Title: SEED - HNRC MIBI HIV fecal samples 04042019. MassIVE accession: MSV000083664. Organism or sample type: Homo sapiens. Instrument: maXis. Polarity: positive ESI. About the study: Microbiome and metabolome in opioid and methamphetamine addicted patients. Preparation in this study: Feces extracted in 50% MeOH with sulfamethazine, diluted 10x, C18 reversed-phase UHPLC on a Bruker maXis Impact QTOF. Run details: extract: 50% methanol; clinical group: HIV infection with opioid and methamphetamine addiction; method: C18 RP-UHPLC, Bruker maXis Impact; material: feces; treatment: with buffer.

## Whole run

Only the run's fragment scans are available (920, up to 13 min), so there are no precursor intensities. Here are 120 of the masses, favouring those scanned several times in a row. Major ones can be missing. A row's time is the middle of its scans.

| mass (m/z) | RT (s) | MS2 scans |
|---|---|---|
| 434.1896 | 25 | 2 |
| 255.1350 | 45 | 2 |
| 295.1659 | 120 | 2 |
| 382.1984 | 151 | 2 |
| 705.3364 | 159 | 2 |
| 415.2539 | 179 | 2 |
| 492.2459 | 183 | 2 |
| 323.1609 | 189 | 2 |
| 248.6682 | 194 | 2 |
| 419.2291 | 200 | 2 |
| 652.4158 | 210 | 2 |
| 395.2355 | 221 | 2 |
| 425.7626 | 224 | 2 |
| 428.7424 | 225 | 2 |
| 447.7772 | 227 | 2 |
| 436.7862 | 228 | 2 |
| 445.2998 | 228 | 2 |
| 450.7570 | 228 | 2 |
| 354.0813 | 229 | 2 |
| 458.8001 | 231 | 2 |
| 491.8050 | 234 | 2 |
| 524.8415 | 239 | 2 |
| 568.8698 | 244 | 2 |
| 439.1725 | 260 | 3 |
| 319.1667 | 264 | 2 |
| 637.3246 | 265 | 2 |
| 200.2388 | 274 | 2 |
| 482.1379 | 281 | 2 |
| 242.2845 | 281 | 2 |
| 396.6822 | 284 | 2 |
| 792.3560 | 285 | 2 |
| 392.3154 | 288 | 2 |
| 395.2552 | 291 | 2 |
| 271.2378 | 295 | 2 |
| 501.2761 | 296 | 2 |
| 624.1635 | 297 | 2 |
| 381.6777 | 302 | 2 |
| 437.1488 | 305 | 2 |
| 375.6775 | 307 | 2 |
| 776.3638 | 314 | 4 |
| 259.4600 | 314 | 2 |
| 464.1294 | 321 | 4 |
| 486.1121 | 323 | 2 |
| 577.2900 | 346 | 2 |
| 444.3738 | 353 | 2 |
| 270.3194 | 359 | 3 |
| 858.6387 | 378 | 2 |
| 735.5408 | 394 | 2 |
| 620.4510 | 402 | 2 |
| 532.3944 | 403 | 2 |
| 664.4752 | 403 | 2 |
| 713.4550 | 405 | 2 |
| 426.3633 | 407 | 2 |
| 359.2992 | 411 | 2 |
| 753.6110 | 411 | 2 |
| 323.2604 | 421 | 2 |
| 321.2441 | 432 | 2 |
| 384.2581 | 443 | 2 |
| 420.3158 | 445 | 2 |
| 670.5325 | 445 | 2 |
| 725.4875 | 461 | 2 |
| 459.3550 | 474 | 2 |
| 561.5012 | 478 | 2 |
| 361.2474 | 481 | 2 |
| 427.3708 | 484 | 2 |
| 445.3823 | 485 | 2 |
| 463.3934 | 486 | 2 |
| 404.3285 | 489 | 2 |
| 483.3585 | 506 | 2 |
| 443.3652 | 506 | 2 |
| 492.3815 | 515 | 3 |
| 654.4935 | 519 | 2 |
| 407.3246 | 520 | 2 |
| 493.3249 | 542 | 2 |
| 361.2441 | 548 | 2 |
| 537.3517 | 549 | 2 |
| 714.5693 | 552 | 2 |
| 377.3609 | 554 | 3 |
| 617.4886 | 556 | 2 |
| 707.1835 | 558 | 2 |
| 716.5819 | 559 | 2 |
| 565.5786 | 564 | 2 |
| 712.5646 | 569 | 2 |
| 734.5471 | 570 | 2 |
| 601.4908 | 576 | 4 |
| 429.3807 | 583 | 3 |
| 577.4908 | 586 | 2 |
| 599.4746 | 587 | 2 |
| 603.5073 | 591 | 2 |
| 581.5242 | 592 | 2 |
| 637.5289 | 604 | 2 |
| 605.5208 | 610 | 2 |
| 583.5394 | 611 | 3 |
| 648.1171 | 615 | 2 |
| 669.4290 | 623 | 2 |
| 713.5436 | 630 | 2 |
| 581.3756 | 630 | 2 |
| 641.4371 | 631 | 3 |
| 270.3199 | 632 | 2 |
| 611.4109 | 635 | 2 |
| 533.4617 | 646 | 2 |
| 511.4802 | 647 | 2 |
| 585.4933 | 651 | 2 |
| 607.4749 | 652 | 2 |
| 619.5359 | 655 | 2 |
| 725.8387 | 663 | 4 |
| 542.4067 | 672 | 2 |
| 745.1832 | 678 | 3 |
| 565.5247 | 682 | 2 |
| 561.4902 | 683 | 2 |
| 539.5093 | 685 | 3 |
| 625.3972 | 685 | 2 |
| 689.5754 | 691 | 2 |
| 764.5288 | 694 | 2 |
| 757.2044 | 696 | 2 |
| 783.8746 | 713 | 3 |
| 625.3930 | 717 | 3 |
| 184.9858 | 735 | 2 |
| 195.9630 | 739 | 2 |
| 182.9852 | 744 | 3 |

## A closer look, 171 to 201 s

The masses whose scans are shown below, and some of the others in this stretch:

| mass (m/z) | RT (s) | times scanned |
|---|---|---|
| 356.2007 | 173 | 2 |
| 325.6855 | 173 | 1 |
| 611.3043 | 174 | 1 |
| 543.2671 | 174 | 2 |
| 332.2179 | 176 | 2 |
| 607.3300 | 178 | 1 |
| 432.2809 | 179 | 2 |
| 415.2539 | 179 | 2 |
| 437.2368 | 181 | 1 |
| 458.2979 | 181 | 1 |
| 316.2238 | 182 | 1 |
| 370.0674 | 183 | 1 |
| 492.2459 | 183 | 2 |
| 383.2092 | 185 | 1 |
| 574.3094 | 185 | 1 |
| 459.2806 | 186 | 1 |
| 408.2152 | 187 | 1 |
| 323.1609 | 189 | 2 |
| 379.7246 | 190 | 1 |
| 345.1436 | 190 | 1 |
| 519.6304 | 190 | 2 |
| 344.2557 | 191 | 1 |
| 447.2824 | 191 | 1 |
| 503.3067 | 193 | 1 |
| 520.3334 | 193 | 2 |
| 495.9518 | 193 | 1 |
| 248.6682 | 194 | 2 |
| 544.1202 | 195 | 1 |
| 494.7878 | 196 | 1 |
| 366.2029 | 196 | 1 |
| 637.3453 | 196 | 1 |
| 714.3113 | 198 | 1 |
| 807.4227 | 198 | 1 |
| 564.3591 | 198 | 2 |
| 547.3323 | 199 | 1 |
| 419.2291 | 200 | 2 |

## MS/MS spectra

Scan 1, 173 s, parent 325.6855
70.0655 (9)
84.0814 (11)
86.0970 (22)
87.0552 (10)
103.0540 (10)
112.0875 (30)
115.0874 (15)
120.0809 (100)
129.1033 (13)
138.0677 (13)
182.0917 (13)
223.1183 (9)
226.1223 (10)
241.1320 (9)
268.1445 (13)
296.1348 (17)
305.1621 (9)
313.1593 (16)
Small ions: 120.0809 C8H10N+, 115.0874 C5H11N2O+, 87.0552 C3H7N2O+, 86.0970 C5H12N+, 84.0814 C5H10N+, 70.0655 C4H8N+. Possible markers: 120.0809 (phenylalanine immonium), 86.0970 (leucine or isoleucine immonium).

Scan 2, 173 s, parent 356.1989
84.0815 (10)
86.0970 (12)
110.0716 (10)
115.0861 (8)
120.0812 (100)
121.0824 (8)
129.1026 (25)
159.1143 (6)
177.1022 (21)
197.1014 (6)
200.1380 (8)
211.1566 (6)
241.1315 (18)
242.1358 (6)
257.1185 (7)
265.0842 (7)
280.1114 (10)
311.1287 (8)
Small ions: 120.0812 C8H10N+, 115.0861 C5H11N2O+, 86.0970 C5H12N+, 84.0815 C5H10N+. Possible markers: 120.0812 (phenylalanine immonium).

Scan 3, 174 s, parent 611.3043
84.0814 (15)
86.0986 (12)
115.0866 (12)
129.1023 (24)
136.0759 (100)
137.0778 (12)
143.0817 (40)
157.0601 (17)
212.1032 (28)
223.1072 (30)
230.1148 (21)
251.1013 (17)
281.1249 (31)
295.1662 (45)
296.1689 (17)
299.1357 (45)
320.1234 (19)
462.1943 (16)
Ion C27H43N6O10+, likely [M+H]+ of C27H42N6O10; structure open. (p = 0.92).
Structure candidates for C27H42N6O10 [M+H]+, most likely first:
  CC(C)CC(NC(=O)C(Cc1ccc(O)cc1)NC(=O)C(CO)NC(=O)C(CO)NC(=O)C(C)NC(=O)C(C)N)C(=O)O (in silico), p=0.10
  CCC(C)C(NC(=O)C(Cc1ccc(O)cc1)NC(=O)C(CO)NC(=O)C(CO)NC(=O)C(C)NC(=O)C(C)N)C(=O)O (in silico), p=0.05
  something else, p=0.85
Fragment ions:
  230.1148 = C9H16N3O4+
  223.1072 = C11H15N2O3+
  212.1032 = C9H14N3O3+
  143.0817 = C6H11N2O2+
  136.0759 = C8H10NO+
  129.1023 = C6H13N2O+
  115.0866 = C5H11N2O+
  84.0814 = C5H10N+

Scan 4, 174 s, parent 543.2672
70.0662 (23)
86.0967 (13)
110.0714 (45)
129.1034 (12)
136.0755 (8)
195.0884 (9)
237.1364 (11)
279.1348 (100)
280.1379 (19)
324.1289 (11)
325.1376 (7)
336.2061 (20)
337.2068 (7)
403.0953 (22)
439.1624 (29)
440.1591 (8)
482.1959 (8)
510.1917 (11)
Small ions: 129.1034 C6H13N2O+, 86.0967 C5H12N+, 70.0662 C4H8N+. Possible markers: 70.0662 (proline immonium).

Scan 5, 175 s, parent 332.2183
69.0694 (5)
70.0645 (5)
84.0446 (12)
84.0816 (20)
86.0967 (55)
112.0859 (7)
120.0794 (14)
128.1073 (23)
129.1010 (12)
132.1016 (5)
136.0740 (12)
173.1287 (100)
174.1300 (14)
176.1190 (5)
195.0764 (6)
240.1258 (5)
Tentative composition C15H30N3O5+. A better scan would help confirm this. (p = 0.79).
Structure candidates for C15H29N3O5 [M+H]+, most likely first:
  Ser-Ile-Ile, CCC(C)C(NC(=O)C(NC(=O)C(N)CO)C(C)CC)C(=O)O, p=0.11
  Ser-Leu-Leu, CC(C)CC(NC(=O)C(CC(C)C)NC(=O)C(N)CO)C(=O)O, p=0.11
  Ser-Ile-Leu, CCC(C)C(NC(=O)C(N)CO)C(=O)NC(CC(C)C)C(=O)O, p=0.06
  Thr-Val-Ile, CCC(C)C(NC(=O)C(NC(=O)C(N)C(C)O)C(C)C)C(=O)O, p=0.04
  Ser-Leu-Ile, CCC(C)C(NC(=O)C(CC(C)C)NC(=O)C(N)CO)C(=O)O, p=0.04
  something else, p=0.64
Fragment ions:
  176.1190 = C10H14N3+
  173.1287 = C8H17N2O2+
  132.1016 = C6H14NO2+
  128.1073 = C7H14NO+
  112.0859 = C5H10N3+
  86.0967 = C5H12N+
  84.0816 = C5H10N+
  84.0446 = C4H6NO+
  70.0645 = C4H8N+
  69.0694 = C5H9+

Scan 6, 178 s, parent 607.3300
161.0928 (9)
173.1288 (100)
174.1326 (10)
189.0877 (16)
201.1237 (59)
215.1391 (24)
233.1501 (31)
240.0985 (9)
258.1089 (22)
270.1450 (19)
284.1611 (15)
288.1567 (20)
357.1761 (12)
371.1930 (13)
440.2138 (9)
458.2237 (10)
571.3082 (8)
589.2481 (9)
Ion C25H47N6O11+, likely [M+H]+ of C25H46N6O11; structure open. (p = 0.99).
Fragment ions:
  571.3082 = C25H43N6O9+ loss of 2 H2O
  458.2237 = C19H32N5O8+
  440.2138 = C18H34NO11+
  288.1567 = C12H22N3O5+
  284.1611 = C13H22N3O4+
  270.1450 = C12H20N3O4+
  258.1089 = C10H16N3O5+
  240.0985 = C10H14N3O4+
  215.1391 = C10H19N2O3+
  201.1237 = C9H17N2O3+
  173.1288 = C8H17N2O2+
  161.0928 = C6H13N2O3+

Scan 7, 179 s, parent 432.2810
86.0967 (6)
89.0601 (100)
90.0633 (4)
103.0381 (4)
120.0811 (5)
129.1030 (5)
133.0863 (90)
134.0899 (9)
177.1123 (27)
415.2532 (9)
Likely Nonaethylene glycol, OCCOCCOCCOCCOCCOCCOCCOCCOCCO (C18H38O10, [M+NH4]+). (p = 0.86). Class: Organooxygen compounds.
Structure candidates for C18H38O10 [M+NH4]+, most likely first:
  Nonaethylene glycol, OCCOCCOCCOCCOCCOCCOCCOCCOCCO, p=0.86
  something else, p=0.14
Fragment ions:
  415.2532 = C18H39O10+ loss of NH3
  177.1123 = C8H17O4+ (*CCOCCOCCOCCO)
  133.0863 = C6H13O3+ (*CCOCCOCCO)
  103.0381 = C4H7O3+
  89.0601 = C4H9O2+ (*CCOCCO)

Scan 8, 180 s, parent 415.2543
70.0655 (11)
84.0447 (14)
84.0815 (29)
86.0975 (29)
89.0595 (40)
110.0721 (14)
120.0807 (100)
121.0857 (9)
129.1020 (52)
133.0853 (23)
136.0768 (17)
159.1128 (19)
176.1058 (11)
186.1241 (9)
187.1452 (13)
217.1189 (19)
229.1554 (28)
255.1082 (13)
Elutes with scan 7, and together they fit one molecule, C18H38O10, as [M+NH4]+ there and [M+H]+ here. Without that clue: Small ions: 136.0768 C8H10NO+, 89.0595 C4H9O2+, 86.0975 C5H12N+, 84.0815 C5H10N+, 84.0447 C4H6NO+, 70.0655 C4H8N+. Possible markers: 136.0768 (tyrosine immonium), 89.0595 (polyethylene glycol unit), 86.0975 (leucine or isoleucine immonium).

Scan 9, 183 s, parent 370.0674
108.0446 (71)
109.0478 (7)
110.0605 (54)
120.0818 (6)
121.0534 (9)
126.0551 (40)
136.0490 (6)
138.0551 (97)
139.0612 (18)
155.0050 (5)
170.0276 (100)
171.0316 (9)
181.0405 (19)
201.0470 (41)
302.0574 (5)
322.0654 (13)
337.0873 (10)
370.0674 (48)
Ion C15H14F2N3O4S+, likely [M+H]+ of C15H13F2N3O4S; structure open. (p = 0.96).
Fragment ions:
  370.0674 = C15H14F2N3O4S+ (precursor)
  138.0551 = C7H8NO2+

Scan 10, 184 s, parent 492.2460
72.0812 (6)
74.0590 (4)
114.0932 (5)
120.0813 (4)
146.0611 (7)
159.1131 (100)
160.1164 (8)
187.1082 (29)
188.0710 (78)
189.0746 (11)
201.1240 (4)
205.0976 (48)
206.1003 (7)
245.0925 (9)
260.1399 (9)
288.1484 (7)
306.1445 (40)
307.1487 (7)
Ion C23H34N5O7+, likely [M+H]+ of C23H33N5O7; structure open. (p = 0.98).
Structure candidates for C23H33N5O7 [M+H]+, most likely first:
  CC(C)C(NC(=O)C(N)CO)C(=O)NC(C(=O)NC(Cc1c[nH]c2ccccc12)C(=O)O)C(C)O (in silico), p=0.21
  something else, p=0.79
Fragment ions:
  306.1445 = C15H20N3O4+
  260.1399 = C14H18N3O2+
  245.0925 = C13H13N2O3+
  205.0976 = C11H13N2O2+
  201.1240 = C9H17N2O3+
  188.0710 = C11H10NO2+
  187.1082 = C8H15N2O3+
  159.1131 = C7H15N2O2+
  146.0611 = C9H8NO+
  120.0813 = C8H10N+
  72.0812 = C4H10N+

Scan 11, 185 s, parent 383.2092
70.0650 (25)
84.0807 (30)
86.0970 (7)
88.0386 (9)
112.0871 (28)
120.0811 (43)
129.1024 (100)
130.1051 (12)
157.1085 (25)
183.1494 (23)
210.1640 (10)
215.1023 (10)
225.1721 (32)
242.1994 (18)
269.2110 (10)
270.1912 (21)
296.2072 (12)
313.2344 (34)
Small ions: 120.0811 C8H10N+, 88.0386 C3H6NO2+, 86.0970 C5H12N+, 84.0807 C5H10N+, 70.0650 C4H8N+. Possible markers: 120.0811 (phenylalanine immonium), 84.0807 (lysine or pipecolate immonium), 70.0650 (proline immonium).

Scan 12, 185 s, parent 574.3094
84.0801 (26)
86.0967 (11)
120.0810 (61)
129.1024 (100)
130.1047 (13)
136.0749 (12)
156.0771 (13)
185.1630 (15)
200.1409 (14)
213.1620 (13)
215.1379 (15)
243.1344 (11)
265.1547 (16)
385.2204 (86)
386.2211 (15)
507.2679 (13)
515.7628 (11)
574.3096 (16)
Small ions: 120.0810 C8H10N+, 86.0967 C5H12N+, 84.0801 C5H10N+. Possible markers: 120.0810 (phenylalanine immonium), 84.0801 (lysine or pipecolate immonium).

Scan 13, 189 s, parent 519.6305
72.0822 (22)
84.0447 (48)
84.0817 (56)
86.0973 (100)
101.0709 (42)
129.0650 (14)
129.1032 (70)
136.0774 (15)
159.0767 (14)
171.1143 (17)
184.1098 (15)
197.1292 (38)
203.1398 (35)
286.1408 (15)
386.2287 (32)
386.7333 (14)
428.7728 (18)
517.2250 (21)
Small ions: 101.0709 C4H9N2O+, 86.0973 C5H12N+, 84.0817 C5H10N+, 84.0447 C4H6NO+, 72.0822 C4H10N+. Possible markers: 86.0973 (leucine or isoleucine immonium), 84.0817 (lysine or pipecolate immonium), 84.0447 (glutamate or glutamine fragment).

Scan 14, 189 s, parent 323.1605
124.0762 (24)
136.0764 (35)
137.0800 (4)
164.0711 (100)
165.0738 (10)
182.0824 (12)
Tentative composition C16H23N2O5+. (p = 0.51).
Fragment ions:
  182.0824 = C9H12NO3+
  164.0711 = C9H10NO2+
  136.0764 = C8H10NO+
  124.0762 = C7H10NO+

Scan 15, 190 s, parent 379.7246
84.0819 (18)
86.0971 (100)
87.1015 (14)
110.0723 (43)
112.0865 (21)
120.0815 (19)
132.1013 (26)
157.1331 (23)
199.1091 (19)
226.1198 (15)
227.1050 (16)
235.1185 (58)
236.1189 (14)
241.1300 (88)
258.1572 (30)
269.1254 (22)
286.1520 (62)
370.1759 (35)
Small ions: 120.0815 C8H10N+, 86.0971 C5H12N+, 84.0819 C5H10N+. Possible markers: 120.0815 (phenylalanine immonium), 86.0971 (leucine or isoleucine immonium), 84.0819 (lysine or pipecolate immonium).

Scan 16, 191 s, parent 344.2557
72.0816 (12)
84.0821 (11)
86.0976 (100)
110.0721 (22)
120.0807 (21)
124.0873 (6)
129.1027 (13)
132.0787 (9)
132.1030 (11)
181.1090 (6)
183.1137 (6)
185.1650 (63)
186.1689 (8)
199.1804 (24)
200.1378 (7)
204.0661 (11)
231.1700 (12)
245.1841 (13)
Ion C17H34N3O4+, likely [M+H]+ of C17H33N3O4; structure open. (p = 0.96).
Fragment ions:
  231.1700 = C11H23N2O3+
  199.1804 = C11H23N2O+
  185.1650 = C10H21N2O+
  183.1137 = C9H15N2O2+
  132.1030 = C6H14NO2+
  129.1027 = C6H13N2O+
  124.0873 = C6H10N3+
  120.0807 = C8H10N+
  110.0721 = C5H8N3+
  86.0976 = C5H12N+
  84.0821 = C5H10N+
  72.0816 = C4H10N+

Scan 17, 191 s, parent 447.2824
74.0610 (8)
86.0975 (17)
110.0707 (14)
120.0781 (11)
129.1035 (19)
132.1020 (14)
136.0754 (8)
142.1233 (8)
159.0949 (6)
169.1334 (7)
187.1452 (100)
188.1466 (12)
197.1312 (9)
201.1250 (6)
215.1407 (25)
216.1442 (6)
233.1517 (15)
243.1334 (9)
Ion C20H39N4O7+, likely [M+H]+ of C20H38N4O7; structure open. (p = 0.94).
Fragment ions:
  243.1334 = C11H19N2O4+
  233.1517 = C10H21N2O4+
  215.1407 = C10H19N2O3+
  201.1250 = C9H17N2O3+
  187.1452 = C9H19N2O2+
  169.1334 = C9H17N2O+
  142.1233 = C8H16NO+
  136.0754 = C8H10NO+
  132.1020 = C6H14NO2+
  129.1035 = C6H13N2O+
  120.0781 = C3H10N3O2+
  110.0707 = C5H8N3+
  86.0975 = C5H12N+
  74.0610 = C3H8NO+

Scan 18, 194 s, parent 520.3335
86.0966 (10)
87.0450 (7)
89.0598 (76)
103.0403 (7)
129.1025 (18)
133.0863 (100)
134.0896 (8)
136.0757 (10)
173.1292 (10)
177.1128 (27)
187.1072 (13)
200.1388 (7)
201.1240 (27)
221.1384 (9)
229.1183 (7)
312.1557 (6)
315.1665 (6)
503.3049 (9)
Best structure, with high confidence: undecaethylene glycol, OCCOCCOCCOCCOCCOCCOCCOCCOCCOCCOCCO (C22H46O12, [M+NH4]+). (p = 0.91).
Structure candidates for C22H46O12 [M+NH4]+, most likely first:
  undecaethylene glycol, OCCOCCOCCOCCOCCOCCOCCOCCOCCOCCOCCO, p=0.91
  something else, p=0.09
Fragment ions:
  503.3049 = C22H47O12+ loss of NH3
  315.1665 = C12H27O9+
  221.1384 = C10H21O5+ (*CCOCCOCCOCCOCCO)
  177.1128 = C8H17O4+ (*CCOCCOCCOCCO)
  133.0863 = C6H13O3+ (*CCOCCOCCO)
  103.0403 = C4H7O3+
  89.0598 = C4H9O2+ (*CCOCCO)
  87.0450 = C4H7O2+

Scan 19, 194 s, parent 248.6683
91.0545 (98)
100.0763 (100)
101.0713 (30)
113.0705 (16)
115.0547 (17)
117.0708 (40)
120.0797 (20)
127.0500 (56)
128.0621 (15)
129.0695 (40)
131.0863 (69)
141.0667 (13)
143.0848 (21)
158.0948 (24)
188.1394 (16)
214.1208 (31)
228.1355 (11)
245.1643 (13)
No annotation.

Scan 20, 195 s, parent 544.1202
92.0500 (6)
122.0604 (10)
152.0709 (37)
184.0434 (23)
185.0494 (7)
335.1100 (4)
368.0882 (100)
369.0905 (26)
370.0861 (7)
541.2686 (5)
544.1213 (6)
Precursor loses C6H8O6 to 368.0882. Small ions: 92.0500 C6H6N+.

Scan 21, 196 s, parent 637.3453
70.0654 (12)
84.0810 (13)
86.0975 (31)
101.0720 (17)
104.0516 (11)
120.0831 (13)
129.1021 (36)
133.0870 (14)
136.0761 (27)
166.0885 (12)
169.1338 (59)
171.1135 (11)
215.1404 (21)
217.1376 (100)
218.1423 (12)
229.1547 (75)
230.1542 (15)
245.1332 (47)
Small ions: 101.0720 C4H9N2O+, 86.0975 C5H12N+, 84.0810 C5H10N+, 70.0654 C4H8N+. Possible markers: 86.0975 (leucine or isoleucine immonium).

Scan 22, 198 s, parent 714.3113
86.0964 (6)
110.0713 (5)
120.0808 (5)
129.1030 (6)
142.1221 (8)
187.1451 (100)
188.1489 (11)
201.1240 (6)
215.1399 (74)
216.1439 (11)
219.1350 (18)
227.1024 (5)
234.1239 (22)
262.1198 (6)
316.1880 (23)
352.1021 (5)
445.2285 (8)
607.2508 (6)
Small ions: 120.0808 C8H10N+, 86.0964 C5H12N+.

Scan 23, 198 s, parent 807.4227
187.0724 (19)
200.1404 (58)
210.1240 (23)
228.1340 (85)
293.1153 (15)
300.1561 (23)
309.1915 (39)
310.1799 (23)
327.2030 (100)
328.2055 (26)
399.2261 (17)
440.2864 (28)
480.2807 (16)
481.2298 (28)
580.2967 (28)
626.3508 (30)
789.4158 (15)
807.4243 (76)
Precursor loses H2O to 789.4158.

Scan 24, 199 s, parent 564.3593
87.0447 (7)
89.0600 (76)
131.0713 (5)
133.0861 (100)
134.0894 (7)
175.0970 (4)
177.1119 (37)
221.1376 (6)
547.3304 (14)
Neutral formula C24H50O13 ([M+NH4]+); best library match dodecaethylene glycol, SMILES OCCOCCOCCOCCOCCOCCOCCOCCOCCOCCOCCOCCO.
Fragment ions:
  547.3304 = C24H51O13+ loss of NH3
  221.1376 = C10H21O5+ (*CCOCCOCCOCCOCCO)
  177.1119 = C8H17O4+ (*CCOCCOCCOCCO)
  175.0970 = C8H15O4+
  133.0861 = C6H13O3+ (*CCOCCOCCO)
  131.0713 = C6H11O3+
  89.0600 = C4H9O2+ (*CCOCCO)
  87.0447 = C4H7O2+

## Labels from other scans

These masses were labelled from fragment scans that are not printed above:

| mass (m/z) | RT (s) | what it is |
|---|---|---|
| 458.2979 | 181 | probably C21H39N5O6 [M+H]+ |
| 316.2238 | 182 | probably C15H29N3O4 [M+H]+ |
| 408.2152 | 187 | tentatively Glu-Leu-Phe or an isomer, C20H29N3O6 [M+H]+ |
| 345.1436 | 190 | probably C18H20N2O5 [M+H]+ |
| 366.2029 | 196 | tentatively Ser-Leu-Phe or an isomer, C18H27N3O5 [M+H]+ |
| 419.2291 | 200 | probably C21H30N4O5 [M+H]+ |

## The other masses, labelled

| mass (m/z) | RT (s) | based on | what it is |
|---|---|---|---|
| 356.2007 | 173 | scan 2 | unknown |
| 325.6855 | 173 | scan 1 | unknown |
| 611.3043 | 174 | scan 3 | probably C27H42N6O10 [M+H]+ |
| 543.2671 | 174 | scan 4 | unknown |
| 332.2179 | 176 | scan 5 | tentatively C15H30N3O5+ |
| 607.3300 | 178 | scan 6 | probably C25H46N6O11 [M+H]+ |
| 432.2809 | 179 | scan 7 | likely Nonaethylene glycol, C18H38O10 [M+NH4]+, usually a lab contaminant |
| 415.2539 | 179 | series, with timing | probably [M+H]+ of the molecule that gives 432.2809 (likely Nonaethylene glycol), usually a lab contaminant |
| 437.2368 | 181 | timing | probably [M+Na]+ of the molecule that gives 432.2809 (likely Nonaethylene glycol), usually a lab contaminant |
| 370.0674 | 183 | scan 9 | probably C15H13F2N3O4S [M+H]+ |
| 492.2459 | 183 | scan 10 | probably C23H33N5O7 [M+H]+ |
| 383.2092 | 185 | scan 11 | unknown |
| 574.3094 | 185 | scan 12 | unknown |
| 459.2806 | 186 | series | likely a PEG-type polymer or detergent, in a series 44.026 Da apart in neutral mass |
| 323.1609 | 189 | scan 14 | tentatively C16H23N2O5+ |
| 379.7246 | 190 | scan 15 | unknown |
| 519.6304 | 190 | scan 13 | unknown |
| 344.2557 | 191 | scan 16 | probably C17H33N3O4 [M+H]+ |
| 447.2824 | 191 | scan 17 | probably C20H38N4O7 [M+H]+ |
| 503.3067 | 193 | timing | probably [M+H]+ of the molecule that gives 520.3334 (undecaethylene glycol), usually a lab contaminant |
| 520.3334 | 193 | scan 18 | undecaethylene glycol, C22H46O12 [M+NH4]+, usually a lab contaminant |
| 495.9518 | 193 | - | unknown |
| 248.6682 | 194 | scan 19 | unknown |
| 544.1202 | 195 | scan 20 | unknown |
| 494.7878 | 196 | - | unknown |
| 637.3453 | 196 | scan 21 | unknown |
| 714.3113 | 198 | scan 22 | unknown |
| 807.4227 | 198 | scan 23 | unknown |
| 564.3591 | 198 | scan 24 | putatively dodecaethylene glycol, C24H50O13 [M+NH4]+, usually a lab contaminant |
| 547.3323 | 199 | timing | probably [M+H]+ of the molecule that gives 564.3591 (putatively dodecaethylene glycol), usually a lab contaminant |

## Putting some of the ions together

- At 179 s, 3 masses probably come from one molecule, likely Nonaethylene glycol (C18H38O10), usually a lab contaminant: 432.2809 [M+NH4]+, 415.2539 [M+H]+ and 437.2368 [M+Na]+.
- At 193 s, 2 masses probably come from one molecule, undecaethylene glycol (C22H46O12), usually a lab contaminant: 520.3334 [M+NH4]+ and 503.3067 [M+H]+.
- At 198 s, 2 masses probably come from one molecule, putatively dodecaethylene glycol (C24H50O13), usually a lab contaminant: 564.3591 [M+NH4]+ and 547.3323 [M+H]+.